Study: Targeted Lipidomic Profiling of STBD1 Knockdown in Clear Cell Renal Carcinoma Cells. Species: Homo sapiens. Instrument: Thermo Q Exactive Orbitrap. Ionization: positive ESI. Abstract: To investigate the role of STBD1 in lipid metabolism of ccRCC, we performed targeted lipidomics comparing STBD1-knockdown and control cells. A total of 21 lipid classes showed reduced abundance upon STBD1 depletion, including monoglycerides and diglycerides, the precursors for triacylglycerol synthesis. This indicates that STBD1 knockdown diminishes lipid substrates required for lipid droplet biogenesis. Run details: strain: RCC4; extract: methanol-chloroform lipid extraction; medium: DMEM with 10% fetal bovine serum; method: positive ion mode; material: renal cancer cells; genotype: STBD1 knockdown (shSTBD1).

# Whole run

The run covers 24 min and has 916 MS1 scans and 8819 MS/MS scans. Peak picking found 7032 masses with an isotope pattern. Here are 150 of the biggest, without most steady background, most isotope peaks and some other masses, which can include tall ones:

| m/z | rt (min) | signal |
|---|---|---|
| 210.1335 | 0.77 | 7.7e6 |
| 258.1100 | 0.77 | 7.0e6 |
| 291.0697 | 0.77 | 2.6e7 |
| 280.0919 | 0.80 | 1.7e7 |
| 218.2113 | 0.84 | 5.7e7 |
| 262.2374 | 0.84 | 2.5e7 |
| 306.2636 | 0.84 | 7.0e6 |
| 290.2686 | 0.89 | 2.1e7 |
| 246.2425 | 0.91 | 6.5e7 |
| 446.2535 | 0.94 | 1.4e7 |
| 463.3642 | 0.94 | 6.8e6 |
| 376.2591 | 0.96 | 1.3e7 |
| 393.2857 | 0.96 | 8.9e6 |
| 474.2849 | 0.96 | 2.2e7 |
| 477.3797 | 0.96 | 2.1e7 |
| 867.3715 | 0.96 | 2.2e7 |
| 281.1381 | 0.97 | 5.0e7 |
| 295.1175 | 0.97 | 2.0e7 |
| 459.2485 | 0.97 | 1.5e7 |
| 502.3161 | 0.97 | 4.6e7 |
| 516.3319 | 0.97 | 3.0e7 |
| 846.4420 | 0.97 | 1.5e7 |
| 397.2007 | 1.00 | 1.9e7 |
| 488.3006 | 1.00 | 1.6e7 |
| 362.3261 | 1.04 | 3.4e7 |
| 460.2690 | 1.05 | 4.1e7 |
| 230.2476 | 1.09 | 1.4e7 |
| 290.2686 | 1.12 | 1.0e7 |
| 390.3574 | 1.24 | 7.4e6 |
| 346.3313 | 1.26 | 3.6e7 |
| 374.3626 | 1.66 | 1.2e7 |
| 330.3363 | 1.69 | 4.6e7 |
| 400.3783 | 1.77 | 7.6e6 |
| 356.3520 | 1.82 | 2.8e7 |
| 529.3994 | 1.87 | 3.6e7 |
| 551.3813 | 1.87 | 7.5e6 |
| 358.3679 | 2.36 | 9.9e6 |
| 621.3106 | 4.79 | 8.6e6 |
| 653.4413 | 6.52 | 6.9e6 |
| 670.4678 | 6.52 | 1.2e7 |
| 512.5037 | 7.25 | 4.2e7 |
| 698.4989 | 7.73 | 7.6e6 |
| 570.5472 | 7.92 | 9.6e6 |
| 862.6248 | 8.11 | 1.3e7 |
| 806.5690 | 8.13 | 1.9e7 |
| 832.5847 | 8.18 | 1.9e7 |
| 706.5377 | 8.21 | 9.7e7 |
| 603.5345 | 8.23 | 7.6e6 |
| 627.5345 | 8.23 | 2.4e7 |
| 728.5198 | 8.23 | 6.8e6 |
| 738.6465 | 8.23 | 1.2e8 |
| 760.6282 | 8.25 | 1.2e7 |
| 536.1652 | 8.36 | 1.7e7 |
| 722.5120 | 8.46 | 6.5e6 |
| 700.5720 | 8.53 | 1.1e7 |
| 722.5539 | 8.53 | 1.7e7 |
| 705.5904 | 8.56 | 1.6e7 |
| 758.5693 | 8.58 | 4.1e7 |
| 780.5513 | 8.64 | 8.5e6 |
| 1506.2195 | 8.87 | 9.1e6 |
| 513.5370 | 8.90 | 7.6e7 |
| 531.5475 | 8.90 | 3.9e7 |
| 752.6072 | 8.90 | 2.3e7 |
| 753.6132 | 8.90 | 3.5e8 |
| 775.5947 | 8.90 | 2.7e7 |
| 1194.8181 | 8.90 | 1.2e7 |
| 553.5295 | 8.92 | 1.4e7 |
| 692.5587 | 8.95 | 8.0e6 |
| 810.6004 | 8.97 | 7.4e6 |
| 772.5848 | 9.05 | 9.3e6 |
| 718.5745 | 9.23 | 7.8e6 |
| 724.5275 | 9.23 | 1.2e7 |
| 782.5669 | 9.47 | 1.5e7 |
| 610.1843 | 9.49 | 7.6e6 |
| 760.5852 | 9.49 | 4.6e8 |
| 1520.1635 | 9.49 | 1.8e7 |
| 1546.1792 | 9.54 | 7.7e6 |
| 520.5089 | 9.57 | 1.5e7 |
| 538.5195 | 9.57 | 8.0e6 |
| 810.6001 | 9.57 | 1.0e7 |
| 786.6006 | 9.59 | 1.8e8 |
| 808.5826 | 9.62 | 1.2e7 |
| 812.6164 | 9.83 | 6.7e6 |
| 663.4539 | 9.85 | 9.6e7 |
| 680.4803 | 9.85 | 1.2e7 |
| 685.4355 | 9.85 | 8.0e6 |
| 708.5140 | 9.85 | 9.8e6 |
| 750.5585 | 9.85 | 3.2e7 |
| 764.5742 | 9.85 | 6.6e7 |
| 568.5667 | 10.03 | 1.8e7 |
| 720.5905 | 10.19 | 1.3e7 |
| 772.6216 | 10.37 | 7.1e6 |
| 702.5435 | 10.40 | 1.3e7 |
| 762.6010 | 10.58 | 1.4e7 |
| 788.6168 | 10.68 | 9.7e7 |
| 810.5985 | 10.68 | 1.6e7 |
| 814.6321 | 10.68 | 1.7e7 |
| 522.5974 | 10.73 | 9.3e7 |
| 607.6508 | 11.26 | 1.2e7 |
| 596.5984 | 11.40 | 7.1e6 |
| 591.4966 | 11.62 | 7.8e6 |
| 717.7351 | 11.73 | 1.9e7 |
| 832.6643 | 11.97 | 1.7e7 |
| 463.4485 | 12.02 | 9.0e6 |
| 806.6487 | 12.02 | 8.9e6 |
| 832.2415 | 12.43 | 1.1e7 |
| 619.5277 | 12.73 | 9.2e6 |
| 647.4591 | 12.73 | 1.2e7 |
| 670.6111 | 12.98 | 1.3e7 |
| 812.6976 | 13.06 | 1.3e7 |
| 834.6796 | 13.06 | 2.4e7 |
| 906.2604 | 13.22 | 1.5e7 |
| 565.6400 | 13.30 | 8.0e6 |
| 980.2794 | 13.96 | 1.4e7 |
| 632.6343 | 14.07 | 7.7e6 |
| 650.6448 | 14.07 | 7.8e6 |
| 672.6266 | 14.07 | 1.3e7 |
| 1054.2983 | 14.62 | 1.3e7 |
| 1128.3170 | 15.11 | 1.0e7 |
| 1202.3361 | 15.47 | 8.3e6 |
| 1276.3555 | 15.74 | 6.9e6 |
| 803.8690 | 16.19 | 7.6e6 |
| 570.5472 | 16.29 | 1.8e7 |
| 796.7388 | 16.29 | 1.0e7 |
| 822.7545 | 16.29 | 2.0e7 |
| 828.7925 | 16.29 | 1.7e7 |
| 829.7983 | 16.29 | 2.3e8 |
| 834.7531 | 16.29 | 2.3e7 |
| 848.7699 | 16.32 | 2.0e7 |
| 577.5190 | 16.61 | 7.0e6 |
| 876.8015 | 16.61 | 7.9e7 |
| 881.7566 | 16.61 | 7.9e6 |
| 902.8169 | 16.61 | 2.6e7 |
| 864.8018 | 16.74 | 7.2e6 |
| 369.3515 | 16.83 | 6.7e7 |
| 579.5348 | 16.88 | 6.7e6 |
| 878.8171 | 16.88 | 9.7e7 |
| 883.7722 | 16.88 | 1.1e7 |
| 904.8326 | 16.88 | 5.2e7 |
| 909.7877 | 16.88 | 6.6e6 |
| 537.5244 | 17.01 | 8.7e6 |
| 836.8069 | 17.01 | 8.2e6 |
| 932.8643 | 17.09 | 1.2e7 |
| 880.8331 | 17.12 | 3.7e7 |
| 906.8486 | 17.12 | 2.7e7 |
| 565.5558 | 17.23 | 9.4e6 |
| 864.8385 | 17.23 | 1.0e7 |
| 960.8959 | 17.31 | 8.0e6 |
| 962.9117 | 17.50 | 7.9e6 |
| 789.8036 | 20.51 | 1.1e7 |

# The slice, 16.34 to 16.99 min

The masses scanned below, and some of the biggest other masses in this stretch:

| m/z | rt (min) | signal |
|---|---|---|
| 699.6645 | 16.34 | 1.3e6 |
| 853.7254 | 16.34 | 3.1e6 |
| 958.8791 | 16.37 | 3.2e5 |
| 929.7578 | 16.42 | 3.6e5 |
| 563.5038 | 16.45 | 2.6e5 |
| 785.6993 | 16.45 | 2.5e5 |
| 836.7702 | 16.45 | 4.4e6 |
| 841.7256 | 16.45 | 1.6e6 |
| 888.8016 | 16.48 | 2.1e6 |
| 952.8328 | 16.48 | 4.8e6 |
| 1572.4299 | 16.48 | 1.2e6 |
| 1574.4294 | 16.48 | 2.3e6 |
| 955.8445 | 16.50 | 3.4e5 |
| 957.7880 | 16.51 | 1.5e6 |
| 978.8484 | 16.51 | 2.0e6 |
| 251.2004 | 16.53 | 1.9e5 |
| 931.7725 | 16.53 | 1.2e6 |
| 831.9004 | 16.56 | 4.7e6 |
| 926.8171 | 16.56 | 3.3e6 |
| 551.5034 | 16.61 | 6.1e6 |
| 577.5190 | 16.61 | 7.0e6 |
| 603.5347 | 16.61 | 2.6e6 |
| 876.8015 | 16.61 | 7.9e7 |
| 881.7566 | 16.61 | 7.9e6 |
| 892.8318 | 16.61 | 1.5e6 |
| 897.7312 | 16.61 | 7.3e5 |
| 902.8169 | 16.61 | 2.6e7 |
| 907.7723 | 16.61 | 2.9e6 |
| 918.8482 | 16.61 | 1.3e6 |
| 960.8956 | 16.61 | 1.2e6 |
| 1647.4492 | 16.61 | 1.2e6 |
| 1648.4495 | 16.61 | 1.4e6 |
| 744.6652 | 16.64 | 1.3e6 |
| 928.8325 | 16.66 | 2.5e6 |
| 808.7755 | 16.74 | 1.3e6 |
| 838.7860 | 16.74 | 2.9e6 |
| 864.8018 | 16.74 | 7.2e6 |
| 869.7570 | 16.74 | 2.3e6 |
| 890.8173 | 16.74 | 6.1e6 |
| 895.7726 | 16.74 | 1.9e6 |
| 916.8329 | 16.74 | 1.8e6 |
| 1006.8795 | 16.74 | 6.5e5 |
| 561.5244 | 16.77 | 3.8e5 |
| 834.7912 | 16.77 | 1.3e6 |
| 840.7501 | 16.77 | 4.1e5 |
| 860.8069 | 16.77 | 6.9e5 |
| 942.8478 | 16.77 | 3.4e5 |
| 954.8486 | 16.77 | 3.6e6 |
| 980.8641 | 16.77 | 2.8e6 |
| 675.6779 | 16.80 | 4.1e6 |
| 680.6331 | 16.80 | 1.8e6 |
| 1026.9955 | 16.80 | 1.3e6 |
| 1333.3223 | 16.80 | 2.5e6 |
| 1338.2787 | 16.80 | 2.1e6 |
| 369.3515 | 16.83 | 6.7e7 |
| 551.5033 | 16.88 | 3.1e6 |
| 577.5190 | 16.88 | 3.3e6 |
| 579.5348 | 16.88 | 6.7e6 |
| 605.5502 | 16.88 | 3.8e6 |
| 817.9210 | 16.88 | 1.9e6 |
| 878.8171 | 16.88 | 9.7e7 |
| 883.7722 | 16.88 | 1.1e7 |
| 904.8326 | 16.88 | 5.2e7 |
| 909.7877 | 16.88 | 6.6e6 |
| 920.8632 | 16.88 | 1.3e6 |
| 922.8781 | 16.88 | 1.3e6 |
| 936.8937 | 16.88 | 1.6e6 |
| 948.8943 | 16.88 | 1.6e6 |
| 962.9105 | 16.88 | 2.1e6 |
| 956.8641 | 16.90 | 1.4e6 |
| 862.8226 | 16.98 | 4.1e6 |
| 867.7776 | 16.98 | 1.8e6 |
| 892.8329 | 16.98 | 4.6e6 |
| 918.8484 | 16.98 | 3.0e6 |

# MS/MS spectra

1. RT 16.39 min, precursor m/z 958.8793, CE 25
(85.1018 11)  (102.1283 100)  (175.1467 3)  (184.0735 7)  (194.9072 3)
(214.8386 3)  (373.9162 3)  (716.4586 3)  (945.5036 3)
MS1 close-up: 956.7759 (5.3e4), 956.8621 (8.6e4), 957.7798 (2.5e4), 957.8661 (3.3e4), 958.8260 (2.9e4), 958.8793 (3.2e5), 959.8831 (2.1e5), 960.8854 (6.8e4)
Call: Ion formula probably C61H116NO6+. This scan alone may not settle the call. Estimated probability 0.82.
Peak assignments:
- 85.1018 C6H13+

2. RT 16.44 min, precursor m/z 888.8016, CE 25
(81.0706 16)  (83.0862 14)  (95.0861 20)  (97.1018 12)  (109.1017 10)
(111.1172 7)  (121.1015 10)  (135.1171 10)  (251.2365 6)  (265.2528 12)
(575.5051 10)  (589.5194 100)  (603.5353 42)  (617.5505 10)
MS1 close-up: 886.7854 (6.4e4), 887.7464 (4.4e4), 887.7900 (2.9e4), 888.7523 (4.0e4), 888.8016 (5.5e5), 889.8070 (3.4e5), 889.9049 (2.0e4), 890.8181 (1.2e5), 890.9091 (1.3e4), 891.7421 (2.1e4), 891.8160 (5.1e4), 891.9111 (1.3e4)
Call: Lipid: TG 53:3 (C56H102O6, [M+NH4]+). Sum composition; the individual chains are not resolved.
Peak assignments:
- 575.5051 C37H67O4+
- 135.1171 C10H15+
- 121.1015 C9H13+
- 111.1172 C8H15+
- 109.1017 C8H13+
- 97.1018 C7H13+
- 95.0861 C7H11+
- 83.0862 C6H11+
- 81.0706 C6H9+

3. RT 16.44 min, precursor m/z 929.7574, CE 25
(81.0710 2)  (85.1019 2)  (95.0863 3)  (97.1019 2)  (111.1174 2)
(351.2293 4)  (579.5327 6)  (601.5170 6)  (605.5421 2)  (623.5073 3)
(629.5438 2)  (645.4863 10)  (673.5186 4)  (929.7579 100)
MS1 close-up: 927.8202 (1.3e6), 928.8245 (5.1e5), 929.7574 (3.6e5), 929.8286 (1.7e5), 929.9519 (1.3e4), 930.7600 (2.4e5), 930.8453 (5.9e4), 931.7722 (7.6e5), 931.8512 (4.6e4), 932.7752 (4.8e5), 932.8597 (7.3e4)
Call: C59H102NaO6+; most likely C59H102O6 as [M+Na]+. No structure assigned. Estimated probability 0.96. Class: Glycerolipids.
Peak assignments:
- 929.7579 C59H102NaO6+ precursor
- 673.5186 C43H70NaO4+
- 645.4863 C41H66NaO4+
- 623.5073 C41H67O4+
- 111.1174 C8H15+
- 97.1019 C7H13+
- 95.0863 C7H11+
- 85.1019 C6H13+
- 81.0710 C6H9+

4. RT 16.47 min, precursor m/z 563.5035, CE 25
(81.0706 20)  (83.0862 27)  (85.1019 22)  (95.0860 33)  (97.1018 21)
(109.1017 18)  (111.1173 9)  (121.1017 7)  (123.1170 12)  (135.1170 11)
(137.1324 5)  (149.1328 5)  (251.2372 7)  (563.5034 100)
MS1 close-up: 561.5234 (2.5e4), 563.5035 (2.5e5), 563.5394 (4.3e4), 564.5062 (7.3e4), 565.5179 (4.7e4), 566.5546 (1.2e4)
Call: Composition C36H67O4+; not identified further. Estimated probability 0.99.
Peak assignments:
- 563.5034 C36H67O4+ precursor
- 251.2372 C17H31O+
- 149.1328 C11H17+
- 137.1324 C10H17+
- 135.1170 C10H15+
- 123.1170 C9H15+
- 121.1017 C9H13+
- 111.1173 C8H15+
- 109.1017 C8H13+
- 97.1018 C7H13+
- 95.0860 C7H11+
- 85.1019 C6H13+
- 83.0862 C6H11+
- 81.0706 C6H9+

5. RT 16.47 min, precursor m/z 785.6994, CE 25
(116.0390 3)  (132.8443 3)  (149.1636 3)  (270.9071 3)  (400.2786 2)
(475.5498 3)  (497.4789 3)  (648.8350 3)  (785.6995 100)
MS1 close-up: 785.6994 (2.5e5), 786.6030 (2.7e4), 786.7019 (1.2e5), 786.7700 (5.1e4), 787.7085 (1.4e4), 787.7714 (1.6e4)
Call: Ion formula probably C49H94NaO5+. This ion alone may not settle the call.

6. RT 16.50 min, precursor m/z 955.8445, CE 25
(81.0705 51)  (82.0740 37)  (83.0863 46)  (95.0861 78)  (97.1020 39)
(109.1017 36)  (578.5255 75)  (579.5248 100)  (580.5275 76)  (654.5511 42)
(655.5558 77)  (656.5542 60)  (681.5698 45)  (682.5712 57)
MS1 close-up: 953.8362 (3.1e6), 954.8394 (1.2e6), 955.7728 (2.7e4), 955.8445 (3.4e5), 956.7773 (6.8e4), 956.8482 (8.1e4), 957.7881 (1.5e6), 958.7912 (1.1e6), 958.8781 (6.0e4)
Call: Ion formula probably C60H111N2O6+. This ion alone may not settle the call. Estimated probability 0.90.
Peak assignments:
- 656.5542 C41H72N2O4+•
- 655.5558 C42H73NO4+•
- 654.5511 C42H72NO4+
- 109.1017 C8H13+
- 97.1020 C7H13+
- 95.0861 C7H11+
- 83.0863 C6H11+
- 81.0705 C6H9+

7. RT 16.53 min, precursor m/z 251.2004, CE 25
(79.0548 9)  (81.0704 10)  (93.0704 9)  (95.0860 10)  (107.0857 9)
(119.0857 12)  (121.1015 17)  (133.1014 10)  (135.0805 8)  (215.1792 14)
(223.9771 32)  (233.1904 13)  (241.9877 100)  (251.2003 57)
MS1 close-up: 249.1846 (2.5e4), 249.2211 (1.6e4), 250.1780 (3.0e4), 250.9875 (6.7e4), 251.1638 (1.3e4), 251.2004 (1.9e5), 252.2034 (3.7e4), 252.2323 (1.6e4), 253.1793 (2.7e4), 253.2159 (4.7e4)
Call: Composition C16H27O2+; not identified further.

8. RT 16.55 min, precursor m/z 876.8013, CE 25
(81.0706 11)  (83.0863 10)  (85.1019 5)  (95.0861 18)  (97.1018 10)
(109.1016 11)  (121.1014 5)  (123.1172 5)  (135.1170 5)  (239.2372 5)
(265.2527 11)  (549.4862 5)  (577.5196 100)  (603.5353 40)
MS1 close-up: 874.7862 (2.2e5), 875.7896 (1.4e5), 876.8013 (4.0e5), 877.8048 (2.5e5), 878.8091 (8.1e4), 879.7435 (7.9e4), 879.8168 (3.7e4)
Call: Level 3: TG 52:2 | C55H102O6 | [M+NH4]+.
Peak assignments:
- 239.2372 C16H31O+
- 135.1170 C10H15+
- 123.1172 C9H15+
- 121.1014 C9H13+
- 109.1016 C8H13+
- 97.1018 C7H13+
- 95.0861 C7H11+
- 85.1019 C6H13+
- 83.0863 C6H11+
- 81.0706 C6H9+

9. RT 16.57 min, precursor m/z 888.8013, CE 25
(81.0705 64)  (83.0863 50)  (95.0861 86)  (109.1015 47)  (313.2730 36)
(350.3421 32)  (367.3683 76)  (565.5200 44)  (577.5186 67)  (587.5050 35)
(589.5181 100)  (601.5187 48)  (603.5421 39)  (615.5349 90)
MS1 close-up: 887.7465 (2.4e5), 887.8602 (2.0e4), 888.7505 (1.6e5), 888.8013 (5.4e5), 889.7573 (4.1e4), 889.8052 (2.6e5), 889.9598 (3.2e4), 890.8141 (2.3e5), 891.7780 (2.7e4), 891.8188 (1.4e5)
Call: Lipid: TG 53:3 (C56H102O6, [M+NH4]+).
Peak assignments:
- 587.5050 C38H67O4+
- 565.5200 C36H69O4+
- 109.1015 C8H13+
- 95.0861 C7H11+
- 83.0863 C6H11+
- 81.0705 C6H9+

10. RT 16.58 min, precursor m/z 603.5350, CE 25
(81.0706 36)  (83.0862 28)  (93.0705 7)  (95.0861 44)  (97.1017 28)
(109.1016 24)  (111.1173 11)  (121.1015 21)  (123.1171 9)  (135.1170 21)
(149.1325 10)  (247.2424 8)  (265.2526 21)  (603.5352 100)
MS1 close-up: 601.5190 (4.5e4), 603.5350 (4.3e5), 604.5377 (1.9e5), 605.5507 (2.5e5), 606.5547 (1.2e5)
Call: Composition C39H71O4+; not identified further. Estimated probability 1.00. Class: Glycerolipids.
Peak assignments:
- 603.5352 C39H71O4+ precursor
- 247.2424 C18H31+
- 149.1325 C11H17+
- 135.1170 C10H15+
- 123.1171 C9H15+
- 121.1015 C9H13+
- 111.1173 C8H15+
- 109.1016 C8H13+
- 97.1017 C7H13+
- 95.0861 C7H11+
- 93.0705 C7H9+
- 83.0862 C6H11+
- 81.0706 C6H9+

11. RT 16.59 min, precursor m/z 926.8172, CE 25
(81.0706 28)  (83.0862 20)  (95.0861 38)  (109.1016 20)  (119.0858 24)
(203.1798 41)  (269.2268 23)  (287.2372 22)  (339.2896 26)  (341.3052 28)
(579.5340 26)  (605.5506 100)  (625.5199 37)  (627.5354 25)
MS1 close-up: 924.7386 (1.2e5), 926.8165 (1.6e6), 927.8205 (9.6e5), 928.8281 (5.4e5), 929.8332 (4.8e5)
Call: triacylglycerol; TG 56:5; C59H104O6; [M+NH4]+.
Peak assignments:
- 625.5199 C41H69O4+
- 269.2268 C20H29+
- 203.1798 C15H23+
- 119.0858 C9H11+
- 109.1016 C8H13+
- 95.0861 C7H11+
- 83.0862 C6H11+
- 81.0706 C6H9+

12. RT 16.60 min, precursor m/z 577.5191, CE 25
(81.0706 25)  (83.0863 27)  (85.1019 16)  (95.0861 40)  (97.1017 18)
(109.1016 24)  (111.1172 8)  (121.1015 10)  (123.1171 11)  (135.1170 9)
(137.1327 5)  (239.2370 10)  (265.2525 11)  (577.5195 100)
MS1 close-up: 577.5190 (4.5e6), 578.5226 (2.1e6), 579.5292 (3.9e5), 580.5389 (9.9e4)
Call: Composition C37H69O4+; not identified further. Estimated probability 1.00.
Peak assignments:
- 577.5195 C37H69O4+ precursor
- 137.1327 C10H17+
- 135.1170 C10H15+
- 123.1171 C9H15+
- 121.1015 C9H13+
- 111.1172 C8H15+
- 109.1016 C8H13+
- 97.1017 C7H13+
- 95.0861 C7H11+
- 85.1019 C6H13+
- 83.0863 C6H11+
- 81.0706 C6H9+

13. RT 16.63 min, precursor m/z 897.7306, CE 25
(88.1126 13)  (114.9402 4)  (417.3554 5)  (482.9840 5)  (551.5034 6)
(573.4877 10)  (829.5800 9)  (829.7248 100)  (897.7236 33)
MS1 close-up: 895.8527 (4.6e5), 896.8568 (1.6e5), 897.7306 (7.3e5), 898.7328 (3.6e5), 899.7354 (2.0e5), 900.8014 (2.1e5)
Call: Appears at about the same time as scan 8, and the two masses fit one molecule, C55H102O6, as [M+NH4]+ there and [M+K]+ here. The ion is then C55H102KO6+.

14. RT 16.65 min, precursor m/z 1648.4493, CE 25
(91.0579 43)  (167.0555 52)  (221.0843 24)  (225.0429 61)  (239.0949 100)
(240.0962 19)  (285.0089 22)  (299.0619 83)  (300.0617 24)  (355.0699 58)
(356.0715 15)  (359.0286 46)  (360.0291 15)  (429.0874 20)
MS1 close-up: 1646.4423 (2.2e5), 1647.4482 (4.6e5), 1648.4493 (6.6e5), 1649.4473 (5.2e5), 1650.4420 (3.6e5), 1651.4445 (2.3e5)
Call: Likely siloxane background ion. Estimated probability 0.95.

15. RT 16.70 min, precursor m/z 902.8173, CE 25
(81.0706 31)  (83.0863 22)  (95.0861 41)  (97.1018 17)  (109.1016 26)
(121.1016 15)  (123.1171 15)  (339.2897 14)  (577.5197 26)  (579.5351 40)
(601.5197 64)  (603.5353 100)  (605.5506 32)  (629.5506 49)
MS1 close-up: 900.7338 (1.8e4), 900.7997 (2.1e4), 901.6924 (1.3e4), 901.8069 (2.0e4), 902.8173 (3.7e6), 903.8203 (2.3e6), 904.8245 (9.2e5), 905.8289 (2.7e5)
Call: triacylglycerol; TG 54:3; C57H104O6; [M+NH4]+.
Peak assignments:
- 123.1171 C9H15+
- 121.1016 C9H13+
- 109.1016 C8H13+
- 97.1018 C7H13+
- 95.0861 C7H11+
- 83.0863 C6H11+
- 81.0706 C6H9+

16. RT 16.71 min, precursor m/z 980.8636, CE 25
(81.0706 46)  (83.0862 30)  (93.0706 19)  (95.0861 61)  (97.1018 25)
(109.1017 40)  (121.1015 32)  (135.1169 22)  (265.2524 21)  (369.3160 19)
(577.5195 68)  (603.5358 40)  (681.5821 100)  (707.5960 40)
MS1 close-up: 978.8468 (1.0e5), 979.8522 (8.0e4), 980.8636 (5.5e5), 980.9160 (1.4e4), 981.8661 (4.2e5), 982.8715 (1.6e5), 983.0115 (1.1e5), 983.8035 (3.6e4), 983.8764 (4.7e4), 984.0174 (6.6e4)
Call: triacylglycerol; TG 60:6; C63H110O6; [M+NH4]+. Only the total of carbons and double bonds is known.
Peak assignments:
- 603.5358 C39H71O4+
- 369.3160 C26H41O+
- 135.1169 C10H15+
- 121.1015 C9H13+
- 109.1017 C8H13+
- 97.1018 C7H13+
- 95.0861 C7H11+
- 93.0706 C7H9+
- 83.0862 C6H11+
- 81.0706 C6H9+

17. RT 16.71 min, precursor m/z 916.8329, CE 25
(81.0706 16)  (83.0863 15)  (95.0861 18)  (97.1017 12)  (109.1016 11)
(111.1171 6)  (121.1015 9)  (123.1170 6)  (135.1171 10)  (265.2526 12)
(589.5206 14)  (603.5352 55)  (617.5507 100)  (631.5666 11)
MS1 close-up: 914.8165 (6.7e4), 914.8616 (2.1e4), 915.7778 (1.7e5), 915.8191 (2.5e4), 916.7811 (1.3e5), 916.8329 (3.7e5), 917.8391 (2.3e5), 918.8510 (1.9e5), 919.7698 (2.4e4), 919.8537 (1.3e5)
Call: Lipid: TG 55:3 (C58H106O6, [M+NH4]+).
Peak assignments:
- 589.5206 C38H69O4+
- 135.1171 C10H15+
- 123.1170 C9H15+
- 121.1015 C9H13+
- 111.1171 C8H15+
- 109.1016 C8H13+
- 97.1017 C7H13+
- 95.0861 C7H11+
- 83.0863 C6H11+
- 81.0706 C6H9+

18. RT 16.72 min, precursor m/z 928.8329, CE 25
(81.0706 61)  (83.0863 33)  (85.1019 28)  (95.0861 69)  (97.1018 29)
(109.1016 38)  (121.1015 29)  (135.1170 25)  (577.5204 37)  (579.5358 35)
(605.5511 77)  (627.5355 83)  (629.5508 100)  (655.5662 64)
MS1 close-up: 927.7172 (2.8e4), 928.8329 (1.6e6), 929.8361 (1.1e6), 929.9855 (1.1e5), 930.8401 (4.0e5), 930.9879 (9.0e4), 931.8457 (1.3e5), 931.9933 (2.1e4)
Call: triacylglycerol; TG 56:4; C59H106O6; [M+NH4]+.
Peak assignments:
- 579.5358 C37H71O4+
- 577.5204 C37H69O4+
- 135.1170 C10H15+
- 121.1015 C9H13+
- 109.1016 C8H13+
- 97.1018 C7H13+
- 95.0861 C7H11+
- 85.1019 C6H13+
- 83.0863 C6H11+
- 81.0706 C6H9+

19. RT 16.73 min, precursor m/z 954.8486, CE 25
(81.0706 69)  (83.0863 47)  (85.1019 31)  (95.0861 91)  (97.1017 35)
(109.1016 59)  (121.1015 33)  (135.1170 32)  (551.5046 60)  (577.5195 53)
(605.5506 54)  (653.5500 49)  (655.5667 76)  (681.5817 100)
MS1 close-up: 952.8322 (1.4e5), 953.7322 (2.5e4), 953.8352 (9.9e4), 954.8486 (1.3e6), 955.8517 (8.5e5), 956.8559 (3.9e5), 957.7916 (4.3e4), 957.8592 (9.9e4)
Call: Level 3: TG 58:5 | C61H108O6 | [M+NH4]+.
Peak assignments:
- 551.5046 C35H67O4+
- 135.1170 C10H15+
- 121.1015 C9H13+
- 109.1016 C8H13+
- 97.1017 C7H13+
- 95.0861 C7H11+
- 85.1019 C6H13+
- 83.0863 C6H11+
- 81.0706 C6H9+

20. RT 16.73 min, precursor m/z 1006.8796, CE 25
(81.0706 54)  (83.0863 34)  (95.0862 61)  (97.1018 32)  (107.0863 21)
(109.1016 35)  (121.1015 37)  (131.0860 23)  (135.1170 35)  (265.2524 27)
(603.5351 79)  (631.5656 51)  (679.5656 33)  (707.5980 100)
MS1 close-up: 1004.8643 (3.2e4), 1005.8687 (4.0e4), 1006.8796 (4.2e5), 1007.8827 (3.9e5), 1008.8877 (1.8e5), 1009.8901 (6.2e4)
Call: Level 3: TG 62:7 | C65H112O6 | [M+NH4]+.
Peak assignments:
- 135.1170 C10H15+
- 131.0860 C10H11+
- 121.1015 C9H13+
- 109.1016 C8H13+
- 107.0863 C8H11+
- 97.1018 C7H13+
- 95.0862 C7H11+
- 83.0863 C6H11+
- 81.0706 C6H9+

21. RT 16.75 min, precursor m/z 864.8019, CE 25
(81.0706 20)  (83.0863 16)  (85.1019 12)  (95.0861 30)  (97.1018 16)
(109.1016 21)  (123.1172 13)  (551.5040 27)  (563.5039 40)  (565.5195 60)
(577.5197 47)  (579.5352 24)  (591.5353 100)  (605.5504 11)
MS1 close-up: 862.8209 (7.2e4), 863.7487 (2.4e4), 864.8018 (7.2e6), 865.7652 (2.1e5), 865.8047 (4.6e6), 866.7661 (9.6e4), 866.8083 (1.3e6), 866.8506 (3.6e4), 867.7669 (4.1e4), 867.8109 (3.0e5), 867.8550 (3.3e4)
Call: Lipid: TG 51:1 (C54H102O6, [M+NH4]+).
Peak assignments:
- 123.1172 C9H15+
- 109.1016 C8H13+
- 97.1018 C7H13+
- 95.0861 C7H11+
- 85.1019 C6H13+
- 83.0863 C6H11+
- 81.0706 C6H9+

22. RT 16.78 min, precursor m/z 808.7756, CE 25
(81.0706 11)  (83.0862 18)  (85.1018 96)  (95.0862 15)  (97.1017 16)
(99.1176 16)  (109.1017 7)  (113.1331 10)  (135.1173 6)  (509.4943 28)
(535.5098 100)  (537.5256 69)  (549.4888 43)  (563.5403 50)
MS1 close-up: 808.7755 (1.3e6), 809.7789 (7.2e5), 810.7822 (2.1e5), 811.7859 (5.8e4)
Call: Lipid TG O-48:1 (C51H98O5, [M+NH4]+), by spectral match.
Peak assignments:
- 537.5256 C35H69O3+
- 535.5098 C35H67O3+
- 509.4943 C33H65O3+
- 113.1331 C8H17+
- 109.1017 C8H13+
- 99.1176 C7H15+
- 97.1017 C7H13+
- 95.0862 C7H11+
- 85.1018 C6H13+
- 83.0862 C6H11+
- 81.0706 C6H9+

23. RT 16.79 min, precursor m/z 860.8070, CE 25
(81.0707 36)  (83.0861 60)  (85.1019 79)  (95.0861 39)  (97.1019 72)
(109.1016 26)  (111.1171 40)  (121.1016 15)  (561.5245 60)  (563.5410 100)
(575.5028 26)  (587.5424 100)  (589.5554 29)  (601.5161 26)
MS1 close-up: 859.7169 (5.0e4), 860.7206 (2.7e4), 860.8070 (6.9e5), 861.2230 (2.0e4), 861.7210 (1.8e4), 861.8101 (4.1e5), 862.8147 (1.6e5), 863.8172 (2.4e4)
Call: Ion formula probably C55H106NO5+.
Peak assignments:
- 587.5424 C39H71O3+
- 563.5410 C37H71O3+
- 121.1016 C9H13+
- 111.1171 C8H15+
- 109.1016 C8H13+
- 97.1019 C7H13+
- 95.0861 C7H11+
- 85.1019 C6H13+
- 83.0861 C6H11+
- 81.0707 C6H9+

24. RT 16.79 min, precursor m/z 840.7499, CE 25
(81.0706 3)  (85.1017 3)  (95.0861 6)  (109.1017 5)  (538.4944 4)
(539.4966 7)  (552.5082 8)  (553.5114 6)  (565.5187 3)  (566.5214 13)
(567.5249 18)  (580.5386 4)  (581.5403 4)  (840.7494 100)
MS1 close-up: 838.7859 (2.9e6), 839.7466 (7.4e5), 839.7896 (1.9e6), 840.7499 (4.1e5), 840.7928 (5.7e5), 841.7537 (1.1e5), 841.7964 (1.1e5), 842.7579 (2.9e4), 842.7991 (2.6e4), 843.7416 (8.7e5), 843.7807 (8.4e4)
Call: Fragments with one fitting formula: 109.1017 C8H13+, 95.0861 C7H11+, 85.1017 C6H13+, 81.0706 C6H9+. The spectrum may be mixed.

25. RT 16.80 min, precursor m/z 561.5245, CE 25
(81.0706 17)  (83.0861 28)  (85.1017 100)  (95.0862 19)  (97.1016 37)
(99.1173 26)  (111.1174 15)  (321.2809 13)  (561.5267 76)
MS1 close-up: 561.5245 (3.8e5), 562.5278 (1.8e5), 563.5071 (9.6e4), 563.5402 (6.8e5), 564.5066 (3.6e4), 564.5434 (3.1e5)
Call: Ion formula probably C37H69O3+. Estimated probability 0.50.
Peak assignments:
- 561.5267 C37H69O3+ precursor
- 321.2809 C21H37O2+
- 111.1174 C8H15+
- 99.1173 C7H15+
- 97.1016 C7H13+
- 95.0862 C7H11+
- 85.1017 C6H13+
- 83.0861 C6H11+
- 81.0706 C6H9+

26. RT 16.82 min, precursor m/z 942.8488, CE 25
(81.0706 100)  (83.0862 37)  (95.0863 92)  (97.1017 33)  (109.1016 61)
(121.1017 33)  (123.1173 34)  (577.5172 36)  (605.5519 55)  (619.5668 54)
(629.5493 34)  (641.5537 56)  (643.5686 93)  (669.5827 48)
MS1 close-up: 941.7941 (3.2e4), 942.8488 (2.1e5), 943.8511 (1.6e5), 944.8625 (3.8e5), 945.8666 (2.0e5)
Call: Level 3: TG 57:4 | C60H108O6 | [M+NH4]+.
Peak assignments:
- 669.5827 C44H77O4+
- 643.5686 C42H75O4+
- 641.5537 C42H73O4+
- 605.5519 C39H73O4+
- 123.1173 C9H15+
- 121.1017 C9H13+
- 109.1016 C8H13+
- 97.1017 C7H13+
- 95.0863 C7H11+
- 83.0862 C6H11+
- 81.0706 C6H9+

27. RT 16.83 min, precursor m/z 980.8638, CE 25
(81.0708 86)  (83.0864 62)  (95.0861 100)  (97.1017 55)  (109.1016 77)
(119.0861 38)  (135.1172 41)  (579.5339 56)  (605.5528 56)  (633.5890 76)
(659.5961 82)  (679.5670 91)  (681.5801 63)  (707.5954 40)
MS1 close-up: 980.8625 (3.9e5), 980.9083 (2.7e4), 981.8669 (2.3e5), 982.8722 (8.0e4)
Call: Composition C63H114NO6+; not identified further. Estimated probability 0.93.
Peak assignments:
- 679.5670 C45H75O4+
- 633.5890 C44H75NO+•
- 605.5528 C39H73O4+
- 135.1172 C10H15+
- 119.0861 C9H11+
- 109.1016 C8H13+
- 97.1017 C7H13+
- 95.0861 C7H11+
- 83.0864 C6H11+
- 81.0708 C6H9+

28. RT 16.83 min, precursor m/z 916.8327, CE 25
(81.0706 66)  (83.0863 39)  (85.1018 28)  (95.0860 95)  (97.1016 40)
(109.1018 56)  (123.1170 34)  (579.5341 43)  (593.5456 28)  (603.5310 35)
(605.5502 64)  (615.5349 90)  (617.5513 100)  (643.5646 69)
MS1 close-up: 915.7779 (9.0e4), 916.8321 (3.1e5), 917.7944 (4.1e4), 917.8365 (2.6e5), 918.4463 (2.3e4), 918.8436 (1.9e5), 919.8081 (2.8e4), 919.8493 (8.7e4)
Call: [M+NH4]+ of TG 55:3, C58H106O6 (rule-based lipid annotation).
Peak assignments:
- 617.5513 C40H73O4+
- 123.1170 C9H15+
- 109.1018 C8H13+
- 97.1016 C7H13+
- 95.0860 C7H11+
- 85.1018 C6H13+
- 83.0863 C6H11+
- 81.0706 C6H9+

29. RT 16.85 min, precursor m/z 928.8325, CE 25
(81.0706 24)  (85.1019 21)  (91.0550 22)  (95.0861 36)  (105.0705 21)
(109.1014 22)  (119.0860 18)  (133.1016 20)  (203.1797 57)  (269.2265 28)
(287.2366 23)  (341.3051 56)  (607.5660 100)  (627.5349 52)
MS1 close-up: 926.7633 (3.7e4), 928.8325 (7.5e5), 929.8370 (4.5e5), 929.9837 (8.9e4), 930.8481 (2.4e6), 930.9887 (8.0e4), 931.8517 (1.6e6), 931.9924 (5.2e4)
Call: Level 3: TG 56:4 | C59H106O6 | [M+NH4]+.
Peak assignments:
- 203.1797 C15H23+
- 133.1016 C10H13+
- 119.0860 C9H11+
- 109.1014 C8H13+
- 105.0705 C8H9+
- 95.0861 C7H11+
- 91.0550 C7H7+
- 85.1019 C6H13+
- 81.0706 C6H9+

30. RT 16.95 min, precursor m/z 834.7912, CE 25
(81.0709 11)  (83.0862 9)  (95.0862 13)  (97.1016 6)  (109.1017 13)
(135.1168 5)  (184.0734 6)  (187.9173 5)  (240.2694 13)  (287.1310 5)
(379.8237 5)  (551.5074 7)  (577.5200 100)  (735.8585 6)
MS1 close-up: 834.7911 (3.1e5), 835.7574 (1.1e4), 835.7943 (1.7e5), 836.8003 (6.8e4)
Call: Ion formula probably C53H104NO5+.
Peak assignments:
- 577.5200 C37H69O4+
- 551.5074 C35H67O4+
- 240.2694 C16H34N+
- 135.1168 C10H15+
- 109.1017 C8H13+
- 97.1016 C7H13+
- 95.0862 C7H11+
- 83.0862 C6H11+
- 81.0709 C6H9+

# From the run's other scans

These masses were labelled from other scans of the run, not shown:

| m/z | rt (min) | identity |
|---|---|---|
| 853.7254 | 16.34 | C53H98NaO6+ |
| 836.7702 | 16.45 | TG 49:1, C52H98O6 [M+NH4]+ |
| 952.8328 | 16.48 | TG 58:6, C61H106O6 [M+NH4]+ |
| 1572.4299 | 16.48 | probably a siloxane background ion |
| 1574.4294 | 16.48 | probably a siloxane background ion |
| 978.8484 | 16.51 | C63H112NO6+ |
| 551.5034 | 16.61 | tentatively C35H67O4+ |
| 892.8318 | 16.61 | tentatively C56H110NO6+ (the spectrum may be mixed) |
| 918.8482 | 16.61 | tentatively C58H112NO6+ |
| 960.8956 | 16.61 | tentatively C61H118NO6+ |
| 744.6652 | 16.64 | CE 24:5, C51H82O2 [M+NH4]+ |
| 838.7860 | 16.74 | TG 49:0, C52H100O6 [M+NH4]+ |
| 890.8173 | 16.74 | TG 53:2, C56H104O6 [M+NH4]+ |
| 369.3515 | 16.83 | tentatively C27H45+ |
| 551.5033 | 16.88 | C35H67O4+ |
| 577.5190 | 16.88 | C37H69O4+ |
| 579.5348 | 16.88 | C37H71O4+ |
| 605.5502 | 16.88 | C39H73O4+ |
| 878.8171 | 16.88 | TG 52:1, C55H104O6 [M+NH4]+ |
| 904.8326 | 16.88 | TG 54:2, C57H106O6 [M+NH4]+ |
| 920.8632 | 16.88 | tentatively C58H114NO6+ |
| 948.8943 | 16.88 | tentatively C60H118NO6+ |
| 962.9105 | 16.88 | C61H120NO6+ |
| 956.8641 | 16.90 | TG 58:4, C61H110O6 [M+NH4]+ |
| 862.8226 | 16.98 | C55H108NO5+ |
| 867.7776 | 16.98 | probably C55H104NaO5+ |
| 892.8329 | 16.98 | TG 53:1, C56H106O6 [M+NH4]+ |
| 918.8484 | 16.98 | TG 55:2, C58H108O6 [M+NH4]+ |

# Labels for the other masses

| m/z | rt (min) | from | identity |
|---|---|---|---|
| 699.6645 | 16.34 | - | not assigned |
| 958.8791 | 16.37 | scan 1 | tentatively C61H116NO6+ |
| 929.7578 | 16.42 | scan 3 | probably C59H102O6 [M+Na]+ |
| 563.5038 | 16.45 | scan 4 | C36H67O4+ |
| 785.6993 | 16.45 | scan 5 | tentatively C49H94NaO5+ |
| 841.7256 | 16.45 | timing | probably [M+Na]+ of the molecule that gives 836.7702 (TG 49:1) |
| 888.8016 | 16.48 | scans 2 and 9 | TG 53:3, C56H102O6 [M+NH4]+ |
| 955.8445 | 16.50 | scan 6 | tentatively C60H111N2O6+ |
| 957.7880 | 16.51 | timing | probably [M+Na]+ of the molecule that gives 952.8328 (TG 58:6) |
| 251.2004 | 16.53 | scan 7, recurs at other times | probably C16H27O2+ (perhaps background, or a peak's tail) |
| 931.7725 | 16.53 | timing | probably [M+Na]+ of the molecule that gives 926.8171 (TG 56:5) |
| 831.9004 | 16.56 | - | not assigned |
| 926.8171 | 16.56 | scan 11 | TG 56:5, C59H104O6 [M+NH4]+ |
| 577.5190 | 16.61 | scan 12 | C37H69O4+ |
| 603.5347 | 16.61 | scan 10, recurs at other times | C39H71O4+ (perhaps background, or a peak's tail) |
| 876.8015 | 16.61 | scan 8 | TG 52:2, C55H102O6 [M+NH4]+ |
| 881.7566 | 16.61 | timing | probably [M+Na]+ of the molecule that gives 876.8015 (TG 52:2) |
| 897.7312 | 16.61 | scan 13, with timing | probably [M+K]+ of the molecule that gives 876.8015 (TG 52:2) |
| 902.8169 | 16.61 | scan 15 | TG 54:3, C57H104O6 [M+NH4]+ |
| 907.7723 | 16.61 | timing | probably [M+Na]+ of the molecule that gives 902.8169 (TG 54:3) |
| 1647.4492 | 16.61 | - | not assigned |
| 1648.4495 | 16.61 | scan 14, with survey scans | probably an isotope peak of 1647.4492 |
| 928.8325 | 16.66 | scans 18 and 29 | TG 56:4, C59H106O6 [M+NH4]+ |
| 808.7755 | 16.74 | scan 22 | putatively TG O-48:1, C51H98O5 [M+NH4]+ |
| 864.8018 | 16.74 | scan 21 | TG 51:1, C54H102O6 [M+NH4]+ |
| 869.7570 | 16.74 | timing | probably [M+Na]+ of the molecule that gives 864.8018 (TG 51:1) |
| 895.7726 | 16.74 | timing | probably [M+Na]+ of the molecule that gives 890.8173 (TG 53:2) |
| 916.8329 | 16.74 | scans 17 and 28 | TG 55:3, C58H106O6 [M+NH4]+ |
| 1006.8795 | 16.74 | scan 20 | TG 62:7, C65H112O6 [M+NH4]+ |
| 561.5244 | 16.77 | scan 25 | tentatively C37H69O3+ |
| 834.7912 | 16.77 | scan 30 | tentatively C53H104NO5+ |
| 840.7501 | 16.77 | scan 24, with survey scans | probably an isotope peak of 839.7466 |
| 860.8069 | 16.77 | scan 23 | tentatively C55H106NO5+ |
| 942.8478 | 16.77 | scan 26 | TG 57:4, C60H108O6 [M+NH4]+ |
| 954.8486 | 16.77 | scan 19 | TG 58:5, C61H108O6 [M+NH4]+ |
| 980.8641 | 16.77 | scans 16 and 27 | TG 60:6, C63H110O6 [M+NH4]+ |
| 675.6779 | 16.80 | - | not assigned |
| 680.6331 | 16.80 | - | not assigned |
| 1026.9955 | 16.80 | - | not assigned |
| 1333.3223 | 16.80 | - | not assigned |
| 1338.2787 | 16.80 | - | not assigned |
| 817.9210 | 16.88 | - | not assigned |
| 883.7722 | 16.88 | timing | probably [M+Na]+ of the molecule that gives 878.8171 (TG 52:1) |
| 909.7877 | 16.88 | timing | probably [M+Na]+ of the molecule that gives 904.8326 (TG 54:2) |
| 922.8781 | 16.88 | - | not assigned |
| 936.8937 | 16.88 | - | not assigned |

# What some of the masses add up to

- At 16.45 min, 2 masses probably come from one molecule, TG 49:1 (C52H98O6): 836.7702 [M+NH4]+ and 841.7256 [M+Na]+.
- At 16.48 min, 2 masses probably come from one molecule, TG 58:6 (C61H106O6): 952.8328 [M+NH4]+ and 957.7880 [M+Na]+.
- At 16.56 min, 2 masses probably come from one molecule, TG 56:5 (C59H104O6): 926.8171 [M+NH4]+ and 931.7725 [M+Na]+.
- At 16.61 min, 3 masses probably come from one molecule, TG 52:2 (C55H102O6): 876.8015 [M+NH4]+, 881.7566 [M+Na]+ and 897.7312 [M+K]+.
- At 16.61 min, 2 masses probably come from one molecule, TG 54:3 (C57H104O6): 902.8169 [M+NH4]+ and 907.7723 [M+Na]+.
- At 16.74 min, 2 masses probably come from one molecule, TG 51:1 (C54H102O6): 864.8018 [M+NH4]+ and 869.7570 [M+Na]+.
- At 16.74 min, 2 masses probably come from one molecule, TG 53:2 (C56H104O6): 890.8173 [M+NH4]+ and 895.7726 [M+Na]+.
- At 16.88 min, 2 masses probably come from one molecule, TG 52:1 (C55H104O6): 878.8171 [M+NH4]+ and 883.7722 [M+Na]+.
- At 16.88 min, 2 masses probably come from one molecule, TG 54:2 (C57H106O6): 904.8326 [M+NH4]+ and 909.7877 [M+Na]+.